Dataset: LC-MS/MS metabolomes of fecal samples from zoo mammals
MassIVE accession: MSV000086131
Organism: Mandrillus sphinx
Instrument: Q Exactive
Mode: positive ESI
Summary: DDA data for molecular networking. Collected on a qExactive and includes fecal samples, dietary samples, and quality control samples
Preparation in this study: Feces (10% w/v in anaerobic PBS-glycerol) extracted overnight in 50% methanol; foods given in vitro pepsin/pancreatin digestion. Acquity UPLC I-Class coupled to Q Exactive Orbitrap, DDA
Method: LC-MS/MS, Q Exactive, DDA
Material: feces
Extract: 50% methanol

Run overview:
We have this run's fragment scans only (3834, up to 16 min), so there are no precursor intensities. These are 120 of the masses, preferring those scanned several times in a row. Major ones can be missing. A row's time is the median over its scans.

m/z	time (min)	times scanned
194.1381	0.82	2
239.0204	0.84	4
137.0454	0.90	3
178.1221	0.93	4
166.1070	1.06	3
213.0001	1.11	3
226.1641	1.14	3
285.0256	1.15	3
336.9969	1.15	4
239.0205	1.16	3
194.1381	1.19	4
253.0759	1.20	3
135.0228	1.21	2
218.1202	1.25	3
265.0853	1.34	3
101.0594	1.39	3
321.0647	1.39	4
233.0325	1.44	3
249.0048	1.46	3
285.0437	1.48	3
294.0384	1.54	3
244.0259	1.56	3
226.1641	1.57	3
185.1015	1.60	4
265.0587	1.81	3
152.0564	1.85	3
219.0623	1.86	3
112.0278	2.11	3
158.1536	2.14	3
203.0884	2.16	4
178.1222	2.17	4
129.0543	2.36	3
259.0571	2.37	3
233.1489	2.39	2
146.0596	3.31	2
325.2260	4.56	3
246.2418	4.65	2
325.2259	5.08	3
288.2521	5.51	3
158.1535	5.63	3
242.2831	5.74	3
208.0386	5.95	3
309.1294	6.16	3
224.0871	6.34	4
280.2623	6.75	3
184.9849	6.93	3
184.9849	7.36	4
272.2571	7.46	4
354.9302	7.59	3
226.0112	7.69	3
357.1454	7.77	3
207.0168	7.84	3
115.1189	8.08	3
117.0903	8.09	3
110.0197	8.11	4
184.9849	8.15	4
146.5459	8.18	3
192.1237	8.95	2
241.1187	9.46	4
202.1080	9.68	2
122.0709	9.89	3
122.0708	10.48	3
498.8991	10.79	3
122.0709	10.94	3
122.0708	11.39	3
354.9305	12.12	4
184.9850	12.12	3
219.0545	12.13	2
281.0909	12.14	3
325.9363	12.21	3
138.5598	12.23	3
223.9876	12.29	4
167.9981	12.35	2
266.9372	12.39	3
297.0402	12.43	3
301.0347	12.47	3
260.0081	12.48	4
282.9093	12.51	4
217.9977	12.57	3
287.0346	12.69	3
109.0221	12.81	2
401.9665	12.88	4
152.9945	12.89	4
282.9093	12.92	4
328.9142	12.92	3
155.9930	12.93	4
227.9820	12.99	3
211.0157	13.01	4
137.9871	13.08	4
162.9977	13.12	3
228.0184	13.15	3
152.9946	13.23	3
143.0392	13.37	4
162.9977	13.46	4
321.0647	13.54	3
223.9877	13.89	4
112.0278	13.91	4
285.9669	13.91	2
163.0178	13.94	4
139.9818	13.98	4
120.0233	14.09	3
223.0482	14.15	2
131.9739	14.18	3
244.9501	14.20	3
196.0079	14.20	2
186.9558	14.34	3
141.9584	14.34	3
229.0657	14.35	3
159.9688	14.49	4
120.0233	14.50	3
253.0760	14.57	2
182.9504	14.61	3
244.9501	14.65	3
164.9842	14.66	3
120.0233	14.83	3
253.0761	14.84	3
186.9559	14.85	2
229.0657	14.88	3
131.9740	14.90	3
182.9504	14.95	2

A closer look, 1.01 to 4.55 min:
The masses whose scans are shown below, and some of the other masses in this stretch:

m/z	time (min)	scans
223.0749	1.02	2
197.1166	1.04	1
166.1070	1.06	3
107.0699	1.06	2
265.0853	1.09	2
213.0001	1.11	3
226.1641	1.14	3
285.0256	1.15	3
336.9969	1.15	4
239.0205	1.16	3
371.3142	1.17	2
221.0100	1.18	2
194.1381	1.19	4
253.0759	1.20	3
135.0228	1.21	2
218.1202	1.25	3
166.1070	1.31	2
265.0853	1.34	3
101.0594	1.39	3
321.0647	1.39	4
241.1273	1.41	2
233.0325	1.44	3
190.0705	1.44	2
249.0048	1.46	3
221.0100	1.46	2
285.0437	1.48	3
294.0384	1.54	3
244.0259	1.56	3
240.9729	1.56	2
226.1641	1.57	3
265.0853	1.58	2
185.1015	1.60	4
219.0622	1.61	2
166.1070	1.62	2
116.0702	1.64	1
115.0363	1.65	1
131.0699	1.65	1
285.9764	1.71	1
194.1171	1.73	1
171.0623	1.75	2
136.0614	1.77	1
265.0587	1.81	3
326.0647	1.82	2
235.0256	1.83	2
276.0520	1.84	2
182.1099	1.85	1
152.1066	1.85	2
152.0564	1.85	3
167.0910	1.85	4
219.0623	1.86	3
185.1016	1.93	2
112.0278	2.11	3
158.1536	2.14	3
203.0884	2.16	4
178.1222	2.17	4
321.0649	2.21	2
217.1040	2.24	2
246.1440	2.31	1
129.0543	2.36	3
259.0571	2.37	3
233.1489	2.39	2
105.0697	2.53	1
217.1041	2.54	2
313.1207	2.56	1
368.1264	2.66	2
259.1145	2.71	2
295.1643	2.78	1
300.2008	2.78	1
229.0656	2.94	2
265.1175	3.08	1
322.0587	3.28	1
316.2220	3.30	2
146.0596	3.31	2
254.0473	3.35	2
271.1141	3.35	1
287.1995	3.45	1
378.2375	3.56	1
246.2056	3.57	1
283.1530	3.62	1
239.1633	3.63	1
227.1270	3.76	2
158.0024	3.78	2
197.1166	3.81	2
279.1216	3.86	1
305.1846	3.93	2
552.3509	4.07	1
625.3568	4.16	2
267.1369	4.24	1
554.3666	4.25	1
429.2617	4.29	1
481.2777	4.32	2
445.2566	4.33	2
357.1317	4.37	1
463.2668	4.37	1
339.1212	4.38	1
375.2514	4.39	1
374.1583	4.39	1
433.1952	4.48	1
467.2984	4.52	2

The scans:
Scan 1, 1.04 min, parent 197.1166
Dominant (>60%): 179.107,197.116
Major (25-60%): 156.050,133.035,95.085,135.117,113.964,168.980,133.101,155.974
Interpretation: Ion formula C11H17O3+; adduct and structure open.
Candidates for C11H16O3 [M+H]+, with the chance of each:
Loliolide, CC1(C)CC(O)CC2(C)OC(=O)C=C12: 0.26
3a-propyl-5,6,7,7a-tetrahydro-3H-1-benzofuran-2,4-dione, CCCC12CC(=O)OC1CCCC2=O: 0.04
none of these: 0.70
Assigned peaks:
95.085 C7H11+
133.101 C10H13+ loss of CH2O2 + H2O
135.117 C10H15+ loss of CH2O3
179.107 C11H15O2+ loss of H2O
197.116 precursor

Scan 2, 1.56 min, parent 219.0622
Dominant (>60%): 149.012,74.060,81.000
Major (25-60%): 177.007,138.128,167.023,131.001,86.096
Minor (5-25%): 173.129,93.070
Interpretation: Small ions: 93.070 C7H9+, 86.096 C5H12N+, 74.060 C3H8NO+.

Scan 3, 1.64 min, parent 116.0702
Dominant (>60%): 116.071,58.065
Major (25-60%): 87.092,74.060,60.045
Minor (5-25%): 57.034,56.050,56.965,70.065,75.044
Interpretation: C5H10NO2+; most likely C5H9NO2 as [M+H]+. No structure assigned.
Assigned peaks:
56.050 C3H6N+ loss of C2H4O2
57.034 C3H5O+ loss of C2H5NO
58.065 C3H8N+ loss of C2H2O2
60.045 C2H6NO+ loss of C3H4O
70.065 C4H8N+ loss of CH2O2
74.060 C3H8NO+ loss of C2H2O
75.044 C3H7O2+ loss of C2H3N
116.071 precursor

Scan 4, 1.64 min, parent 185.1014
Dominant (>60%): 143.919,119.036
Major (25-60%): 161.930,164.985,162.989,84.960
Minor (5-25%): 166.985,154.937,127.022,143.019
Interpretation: Best ion formula, uncertain: C6H17O6+. Another ion of the same compound would help confirm this. Some main peaks are unassigned, so the spectrum may be mixed.

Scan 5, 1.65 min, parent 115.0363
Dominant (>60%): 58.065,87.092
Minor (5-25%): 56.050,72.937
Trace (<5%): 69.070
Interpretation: Unassigned.

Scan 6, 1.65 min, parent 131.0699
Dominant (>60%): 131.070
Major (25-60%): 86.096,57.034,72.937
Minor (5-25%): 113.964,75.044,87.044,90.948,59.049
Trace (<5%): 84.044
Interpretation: Small ions: 87.044 C4H7O2+, 84.044 C4H6NO+, 75.044 C3H7O2+, 59.049 C3H7O+, 57.034 C3H5O+.

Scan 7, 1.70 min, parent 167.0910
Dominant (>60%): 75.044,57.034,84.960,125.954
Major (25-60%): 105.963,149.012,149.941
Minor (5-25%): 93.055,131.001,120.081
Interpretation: Small ions: 93.055 C3H9O3+, 75.044 C3H7O2+.

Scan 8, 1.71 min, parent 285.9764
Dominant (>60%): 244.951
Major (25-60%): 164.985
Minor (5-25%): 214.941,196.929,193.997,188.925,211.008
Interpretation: Reads as inorganic or metal-containing ion.

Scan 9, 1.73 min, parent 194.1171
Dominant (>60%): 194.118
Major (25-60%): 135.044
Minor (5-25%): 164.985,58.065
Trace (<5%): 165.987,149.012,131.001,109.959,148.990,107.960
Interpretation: Best ion formula, uncertain: C11H16NO2+.

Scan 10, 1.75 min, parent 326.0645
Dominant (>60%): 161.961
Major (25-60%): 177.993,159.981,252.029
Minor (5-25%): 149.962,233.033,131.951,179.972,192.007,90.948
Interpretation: Reads as iron adduct ion (FeC10H22O8+).

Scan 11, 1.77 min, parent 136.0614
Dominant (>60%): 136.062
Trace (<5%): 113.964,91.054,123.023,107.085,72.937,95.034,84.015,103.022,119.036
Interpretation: Best ion formula, uncertain: C5H6N5+.

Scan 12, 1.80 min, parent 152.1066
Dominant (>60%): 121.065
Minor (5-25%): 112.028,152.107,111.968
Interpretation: Ion formula C9H14NO+; adduct and structure open.
Assigned peaks:
121.065 C8H9O+ loss of CH5N
152.107 precursor

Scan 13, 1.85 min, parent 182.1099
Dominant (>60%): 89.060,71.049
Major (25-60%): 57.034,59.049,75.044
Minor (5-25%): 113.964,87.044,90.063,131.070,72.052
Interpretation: C7H17O5+; most likely C7H16O5 as [M+H]+. No structure assigned. Likely class: Glycerolipids. The selected precursor is its M+1 isotope peak.

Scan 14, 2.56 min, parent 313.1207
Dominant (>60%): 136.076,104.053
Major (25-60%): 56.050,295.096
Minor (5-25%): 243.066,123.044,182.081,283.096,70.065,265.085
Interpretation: Likely Methionyl-tyrosine, CSCCC(N)C(=O)NC(Cc1ccc(O)cc1)C(=O)O or a close isomer (C14H20N2O4S, [M+H]+). Likely class: Carboxylic acids and derivatives.
Assigned peaks:
56.050 C3H6N+
70.065 C4H8N+
104.053 C4H10NS+
123.044 C7H7O2+
136.076 C8H10NO+
182.081 C9H12NO3+

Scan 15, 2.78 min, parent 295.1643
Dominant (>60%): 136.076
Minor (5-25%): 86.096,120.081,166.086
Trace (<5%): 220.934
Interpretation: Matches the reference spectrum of H-Tyr-Leu-OH. Formula C15H22N2O4, ion [M+H]+, structure CC(C)CC(NC(=O)C(N)Cc1ccc(O)cc1)C(=O)O. Could also be H-Tyr-Ile-OH (CCC(C)C(NC(=O)C(N)Cc1ccc(O)cc1)C(=O)O). Belongs to Organic acids and derivatives > Carboxylic acids and derivatives.
Assigned peaks:
86.096 C5H12N+
120.081 C8H10N+
136.076 C8H10NO+
166.086 C9H12NO2+

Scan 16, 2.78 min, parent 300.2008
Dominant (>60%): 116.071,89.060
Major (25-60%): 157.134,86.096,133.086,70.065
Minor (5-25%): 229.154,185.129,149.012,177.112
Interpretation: Ion formula C12H30NO7+; adduct and structure open. Likely class: Organooxygen compounds.
Assigned peaks:
89.060 C4H9O2+
133.086 C6H13O3+

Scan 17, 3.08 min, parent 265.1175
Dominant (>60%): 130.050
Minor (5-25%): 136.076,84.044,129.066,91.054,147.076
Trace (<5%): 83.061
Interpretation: Level 2: Phenylacetylglutamine | C13H16N2O4 | [M+H]+ | NC(=O)CCC(NC(=O)Cc1ccccc1)C(=O)O A positional isomer or stereoisomer could give the same spectrum. Compound class: Organic acids and derivatives / Carboxylic acids and derivatives.
Assigned peaks:
83.061 C4H7N2+
84.044 C4H6NO+
91.054 C7H7+ benzyl/tropylium
129.066 C5H9N2O2+
130.050 C5H8NO3+ (*C(CCC(N)=O)C(=O)O)
136.076 C8H10NO+ (*NC(=O)Cc1ccccc1)
147.076 C5H11N2O3+ (*NC(CCC(N)=O)C(=O)O)

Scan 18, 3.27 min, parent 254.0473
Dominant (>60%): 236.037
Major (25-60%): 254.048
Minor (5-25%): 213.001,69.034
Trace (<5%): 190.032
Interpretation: Best ion formula, uncertain: C11H12NO4S+.
Assigned peaks:
69.034 C4H5O+
190.032 C10H8NOS+ loss of CH2O2 + H2O
236.037 C11H10NO3S+ loss of H2O
254.048 precursor

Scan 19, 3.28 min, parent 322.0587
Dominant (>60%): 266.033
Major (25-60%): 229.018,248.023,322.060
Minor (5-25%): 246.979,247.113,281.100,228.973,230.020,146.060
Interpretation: Not annotated.

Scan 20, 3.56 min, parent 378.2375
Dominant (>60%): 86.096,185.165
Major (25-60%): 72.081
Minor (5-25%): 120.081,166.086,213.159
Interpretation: C20H32N3O4+; most likely C20H31N3O4 as [M+H]+. No structure assigned. Likely class: Polypeptides.
Candidates for C20H31N3O4 [M+H]+, with the chance of each:
Ile-Val-Phe, CCC(C)C(N)C(=O)NC(C(=O)NC(Cc1ccccc1)C(=O)O)C(C)C: 0.44
Leu-Val-Phe, CC(C)CC(N)C(=O)NC(C(=O)NC(Cc1ccccc1)C(=O)O)C(C)C: 0.04
Val-Ile-Phe, CCC(C)C(NC(=O)C(N)C(C)C)C(=O)NC(Cc1ccccc1)C(=O)O: 0.03
none of these: 0.49
Assigned peaks:
72.081 C4H10N+
86.096 C5H12N+
120.081 C8H10N+
166.086 C9H12NO2+
185.165 C10H21N2O+
213.159 C11H21N2O2+

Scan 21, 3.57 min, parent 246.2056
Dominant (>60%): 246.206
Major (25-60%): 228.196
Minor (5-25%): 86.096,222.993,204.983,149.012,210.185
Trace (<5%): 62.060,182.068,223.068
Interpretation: Best ion formula, uncertain: C13H28NO3+.
Candidates for C13H27NO3 [M+H]+, with the chance of each:
2-heptyl-6-(hydroxymethyl)piperidine-3,4-diol, CCCCCCCC1NC(CO)CC(O)C1O: 0.10
2-(hydroxymethyl)-5-octylpyrrolidine-3,4-diol, CCCCCCCCC1NC(CO)C(O)C1O: 0.05
6-heptyl-2-(hydroxymethyl)piperidine-3,4-diol, CCCCCCCC1CC(O)C(O)C(CO)N1: 0.05
CCCCCCCCC(O)CC(=O)NCCO (in silico): 0.03
none of these: 0.77
Assigned peaks:
62.060 C2H8NO+
86.096 C5H12N+
210.185 C13H24NO+ loss of 2 H2O
228.196 C13H26NO2+ loss of H2O
246.206 precursor

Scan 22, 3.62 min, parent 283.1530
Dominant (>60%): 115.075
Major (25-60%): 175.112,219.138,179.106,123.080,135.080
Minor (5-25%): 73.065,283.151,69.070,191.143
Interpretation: Ion formula C15H23O5+; adduct and structure open.
Assigned peaks:
69.070 C5H9+
73.065 C4H9O+
115.075 C6H11O2+
123.080 C8H11O+
135.080 C9H11O+
175.112 C12H15O+
179.106 C11H15O2+
191.143 C13H19O+ loss of C2H4O4
219.138 C14H19O2+ loss of CH2O2 + H2O
283.151 precursor

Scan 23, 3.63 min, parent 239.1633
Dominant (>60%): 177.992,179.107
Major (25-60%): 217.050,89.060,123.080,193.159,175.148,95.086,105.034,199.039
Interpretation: Ion formula C14H23O3+; adduct and structure open.
Assigned peaks:
95.086 C7H11+
105.034 C7H5O+
123.080 C8H11O+
175.148 C13H19+ loss of CH2O2 + H2O
179.107 C11H15O2+ loss of C3H8O
193.159 C13H21O+ loss of CH2O2

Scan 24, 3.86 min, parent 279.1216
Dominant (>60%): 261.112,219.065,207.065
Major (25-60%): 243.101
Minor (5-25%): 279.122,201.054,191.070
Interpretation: C15H19O5+; most likely C15H18O5 as [M+H]+. No structure assigned.
Assigned peaks:
191.070 C11H11O3+ loss of C4H8O2
201.054 C12H9O3+
207.065 C11H11O4+ loss of C4H8O
219.065 C12H11O4+ loss of C3H8O
243.101 C15H15O3+ loss of 2 H2O
261.112 C15H17O4+ loss of H2O
279.122 precursor

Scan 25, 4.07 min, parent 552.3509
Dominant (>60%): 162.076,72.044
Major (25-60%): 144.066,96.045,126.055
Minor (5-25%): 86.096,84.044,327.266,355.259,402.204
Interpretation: Small ions: 162.076 C6H12NO4+, 144.066 C6H10NO3+, 126.055 C6H8NO2+, 96.045 C5H6NO+, 86.096 C5H12N+, 84.044 C4H6NO+, 72.044 C3H6NO+.

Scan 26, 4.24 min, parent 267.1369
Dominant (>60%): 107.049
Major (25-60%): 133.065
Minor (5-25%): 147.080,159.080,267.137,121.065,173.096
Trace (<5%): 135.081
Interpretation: Ion formula C18H19O2+; adduct and structure open.
Assigned peaks:
107.049 C7H7O+
121.065 C8H9O+
133.065 C9H9O+
135.081 C9H11O+
147.080 C10H11O+
159.080 C11H11O+
173.096 C12H13O+ loss of C6H6O
267.137 precursor

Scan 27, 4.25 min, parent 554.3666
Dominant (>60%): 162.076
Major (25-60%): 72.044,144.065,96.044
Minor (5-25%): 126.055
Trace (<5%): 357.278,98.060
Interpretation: C30H52NO8+; most likely C30H51NO8 as [M+H]+. No structure assigned. Likely class: Steroids and steroid derivatives.
Assigned peaks:
72.044 C3H6NO+
96.044 C5H6NO+
98.060 C5H8NO+
126.055 C6H8NO2+
144.065 C6H10NO3+
162.076 C6H12NO4+
357.278 C24H37O2+

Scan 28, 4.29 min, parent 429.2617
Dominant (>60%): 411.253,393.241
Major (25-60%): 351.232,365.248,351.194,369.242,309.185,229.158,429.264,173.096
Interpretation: Ion formula C26H37O5+; adduct and structure open.
Assigned peaks:
173.096 C12H13O+
229.158 C16H21O+
309.185 C21H25O2+
351.232 C24H31O2+ loss of C2H6O3
365.248 C25H33O2+ loss of CH2O2 + H2O
369.242 C24H33O3+ loss of C2H4O2
393.241 C26H33O3+ loss of 2 H2O
411.253 C26H35O4+ loss of H2O
429.264 precursor

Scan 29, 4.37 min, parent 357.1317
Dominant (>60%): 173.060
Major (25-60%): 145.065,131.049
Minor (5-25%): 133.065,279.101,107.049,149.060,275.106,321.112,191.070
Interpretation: Ion formula C20H21O6+; adduct and structure open.
Assigned peaks:
107.049 C7H7O+
131.049 C9H7O+
133.065 C9H9O+
145.065 C10H9O+
149.060 C9H9O2+
173.060 C11H9O2+
191.070 C11H11O3+
275.106 C19H15O2+
279.101 C18H15O3+ loss of C2H6O3
321.112 C20H17O4+ loss of 2 H2O

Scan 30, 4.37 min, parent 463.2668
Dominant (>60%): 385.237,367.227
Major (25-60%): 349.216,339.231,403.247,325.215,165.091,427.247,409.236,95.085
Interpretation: Ion formula C26H39O7+; adduct and structure open.
Assigned peaks:
95.085 C7H11+
165.091 C10H13O2+
325.215 C22H29O2+
339.231 C23H31O2+
349.216 C24H29O2+
367.227 C24H31O3+
385.237 C24H33O4+ loss of C2H6O3
403.247 C24H35O5+ loss of C2H4O2
409.236 C26H33O4+ loss of 3 H2O
427.247 C26H35O5+ loss of 2 H2O

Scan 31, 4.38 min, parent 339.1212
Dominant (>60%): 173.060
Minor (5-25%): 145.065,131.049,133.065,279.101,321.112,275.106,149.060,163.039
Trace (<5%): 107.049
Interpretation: Ion formula C20H19O5+; adduct and structure open.
Assigned peaks:
107.049 C7H7O+
131.049 C9H7O+
133.065 C9H9O+
145.065 C10H9O+
149.060 C9H9O2+
163.039 C9H7O3+
173.060 C11H9O2+
275.106 C19H15O2+ loss of CH2O2 + H2O
279.101 C18H15O3+ loss of C2H4O2
321.112 C20H17O4+ loss of H2O

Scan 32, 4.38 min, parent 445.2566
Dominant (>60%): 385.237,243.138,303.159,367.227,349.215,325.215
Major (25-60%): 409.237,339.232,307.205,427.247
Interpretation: Ion formula C26H37O6+; adduct and structure open.
Assigned peaks:
243.138 C16H19O2+
303.159 C18H23O4+
307.205 C22H27O+
325.215 C22H29O2+
339.232 C23H31O2+
349.215 C24H29O2+
367.227 C24H31O3+ loss of C2H6O3
385.237 C24H33O4+ loss of C2H4O2
409.237 C26H33O4+ loss of 2 H2O
427.247 C26H35O5+ loss of H2O

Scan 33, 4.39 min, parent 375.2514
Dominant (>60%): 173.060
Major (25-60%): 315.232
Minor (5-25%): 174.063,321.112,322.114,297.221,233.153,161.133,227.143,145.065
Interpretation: Ion formula C23H35O4+; adduct and structure open.
Assigned peaks:
145.065 C10H9O+
161.133 C12H17+
173.060 C11H9O2+
227.143 C16H19O+
233.153 C15H21O2+
297.221 C21H29O+ loss of C2H6O3
315.232 C21H31O2+ loss of C2H4O2

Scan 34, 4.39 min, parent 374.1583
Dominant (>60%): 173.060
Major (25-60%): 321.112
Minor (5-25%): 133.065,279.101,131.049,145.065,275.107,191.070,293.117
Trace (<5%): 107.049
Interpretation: Ion formula C20H24NO6+; adduct and structure open.
Assigned peaks:
107.049 C7H7O+
131.049 C9H7O+
133.065 C9H9O+
145.065 C10H9O+
173.060 C11H9O2+
191.070 C11H11O3+
275.107 C19H15O2+
279.101 C18H15O3+
293.117 C19H17O3+
321.112 C20H17O4+ loss of 2 H2O + NH3

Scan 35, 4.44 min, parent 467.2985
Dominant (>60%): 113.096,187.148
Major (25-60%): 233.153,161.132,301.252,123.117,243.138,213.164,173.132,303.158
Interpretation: Ion formula C26H43O7+; adduct and structure open.
Assigned peaks:
113.096 C7H13O+
123.117 C9H15+
161.132 C12H17+
173.132 C13H17+
187.148 C14H19+
213.164 C16H21+
233.153 C15H21O2+
243.138 C16H19O2+
301.252 C21H33O+

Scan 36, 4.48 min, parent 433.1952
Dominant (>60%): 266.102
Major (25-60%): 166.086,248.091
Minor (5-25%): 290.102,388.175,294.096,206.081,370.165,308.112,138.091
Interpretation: Ion formula C22H29N2O7+; adduct and structure open.
Assigned peaks:
138.091 C8H12NO+
166.086 C9H12NO2+
206.081 C11H12NO3+
248.091 C13H14NO4+
266.102 C13H16NO5+
290.102 C15H16NO5+
294.096 C14H16NO6+
308.112 C15H18NO6+
370.165 C21H24NO5+ loss of CH5NO2
388.175 C21H26NO6+ loss of CH3NO

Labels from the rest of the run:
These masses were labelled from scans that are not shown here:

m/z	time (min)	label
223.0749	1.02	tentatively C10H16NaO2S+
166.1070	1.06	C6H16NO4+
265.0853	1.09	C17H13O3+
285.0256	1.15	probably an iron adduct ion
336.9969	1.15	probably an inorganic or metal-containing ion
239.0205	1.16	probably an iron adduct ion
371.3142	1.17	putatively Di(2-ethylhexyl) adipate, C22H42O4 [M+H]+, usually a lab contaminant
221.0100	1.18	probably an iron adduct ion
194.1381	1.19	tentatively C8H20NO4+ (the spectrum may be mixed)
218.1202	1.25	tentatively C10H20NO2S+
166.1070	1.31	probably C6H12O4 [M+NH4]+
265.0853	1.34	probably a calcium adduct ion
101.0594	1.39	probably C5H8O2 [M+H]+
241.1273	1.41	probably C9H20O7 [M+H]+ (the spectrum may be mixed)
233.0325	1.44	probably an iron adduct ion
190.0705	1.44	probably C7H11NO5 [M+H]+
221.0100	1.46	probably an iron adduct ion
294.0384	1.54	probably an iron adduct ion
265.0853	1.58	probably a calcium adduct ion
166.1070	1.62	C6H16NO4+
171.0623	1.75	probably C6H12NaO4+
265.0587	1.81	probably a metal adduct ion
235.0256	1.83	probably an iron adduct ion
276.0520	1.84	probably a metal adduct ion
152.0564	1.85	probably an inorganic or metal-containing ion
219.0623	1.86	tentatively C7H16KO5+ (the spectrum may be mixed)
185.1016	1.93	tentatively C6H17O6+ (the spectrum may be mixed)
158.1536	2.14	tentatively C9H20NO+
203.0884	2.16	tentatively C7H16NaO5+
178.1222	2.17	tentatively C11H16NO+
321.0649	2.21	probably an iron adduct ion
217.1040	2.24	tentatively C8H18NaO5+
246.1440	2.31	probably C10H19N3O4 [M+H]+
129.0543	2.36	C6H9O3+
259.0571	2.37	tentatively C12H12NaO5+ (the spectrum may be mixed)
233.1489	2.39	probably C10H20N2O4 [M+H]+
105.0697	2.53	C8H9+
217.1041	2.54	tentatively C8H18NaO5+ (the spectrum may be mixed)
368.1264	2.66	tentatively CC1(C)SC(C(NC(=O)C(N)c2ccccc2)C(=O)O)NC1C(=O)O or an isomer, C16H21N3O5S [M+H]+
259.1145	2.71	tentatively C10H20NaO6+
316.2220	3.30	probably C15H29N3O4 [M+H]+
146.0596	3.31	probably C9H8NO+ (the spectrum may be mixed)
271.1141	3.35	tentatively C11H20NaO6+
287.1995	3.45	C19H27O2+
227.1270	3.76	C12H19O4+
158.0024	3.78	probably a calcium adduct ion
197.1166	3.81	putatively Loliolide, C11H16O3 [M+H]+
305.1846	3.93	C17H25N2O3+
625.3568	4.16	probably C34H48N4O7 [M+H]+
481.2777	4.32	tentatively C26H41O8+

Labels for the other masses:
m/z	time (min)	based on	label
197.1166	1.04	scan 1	C11H17O3+
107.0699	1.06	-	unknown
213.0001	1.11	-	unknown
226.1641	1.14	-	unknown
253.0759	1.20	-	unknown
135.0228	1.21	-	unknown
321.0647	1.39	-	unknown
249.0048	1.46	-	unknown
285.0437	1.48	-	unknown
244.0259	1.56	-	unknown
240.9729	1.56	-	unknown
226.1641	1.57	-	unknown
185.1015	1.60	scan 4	tentatively C6H17O6+ (the spectrum may be mixed)
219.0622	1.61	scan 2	unknown
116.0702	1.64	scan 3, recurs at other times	probably C5H9NO2 [M+H]+ (perhaps background, or a peak's tail)
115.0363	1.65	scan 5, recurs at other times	unknown (perhaps background, or a peak's tail)
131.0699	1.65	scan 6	unknown
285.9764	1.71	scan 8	probably an inorganic or metal-containing ion
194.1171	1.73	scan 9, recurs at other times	tentatively C11H16NO2+ (perhaps background, or a peak's tail)
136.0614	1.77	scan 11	tentatively C5H6N5+
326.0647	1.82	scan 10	probably an iron adduct ion
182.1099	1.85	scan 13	perhaps an isotope peak of C7H17O5+
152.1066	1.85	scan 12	C9H14NO+
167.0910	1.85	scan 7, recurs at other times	unknown (perhaps background, or a peak's tail)
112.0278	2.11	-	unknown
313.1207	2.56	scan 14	likely Methionyl-tyrosine or an isomer, C14H20N2O4S [M+H]+
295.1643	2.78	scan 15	putatively H-Tyr-Leu-OH or an isomer, C15H22N2O4 [M+H]+
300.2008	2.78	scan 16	C12H30NO7+
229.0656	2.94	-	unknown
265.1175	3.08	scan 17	putatively Phenylacetylglutamine, C13H16N2O4 [M+H]+
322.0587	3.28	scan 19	unknown
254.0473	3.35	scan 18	tentatively C11H12NO4S+
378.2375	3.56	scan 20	probably C20H31N3O4 [M+H]+
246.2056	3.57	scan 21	tentatively C13H28NO3+
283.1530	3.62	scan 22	C15H23O5+
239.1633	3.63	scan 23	C14H23O3+
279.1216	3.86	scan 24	probably C15H18O5 [M+H]+
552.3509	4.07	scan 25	unknown
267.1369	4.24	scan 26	C18H19O2+
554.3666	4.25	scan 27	probably C30H51NO8 [M+H]+
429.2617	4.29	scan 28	C26H37O5+
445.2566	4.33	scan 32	C26H37O6+
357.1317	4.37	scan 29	C20H21O6+
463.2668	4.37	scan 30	C26H39O7+
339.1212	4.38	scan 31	C20H19O5+
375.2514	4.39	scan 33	C23H35O4+
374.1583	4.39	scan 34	C20H24NO6+
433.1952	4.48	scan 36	C22H29N2O7+
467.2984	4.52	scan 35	C26H43O7+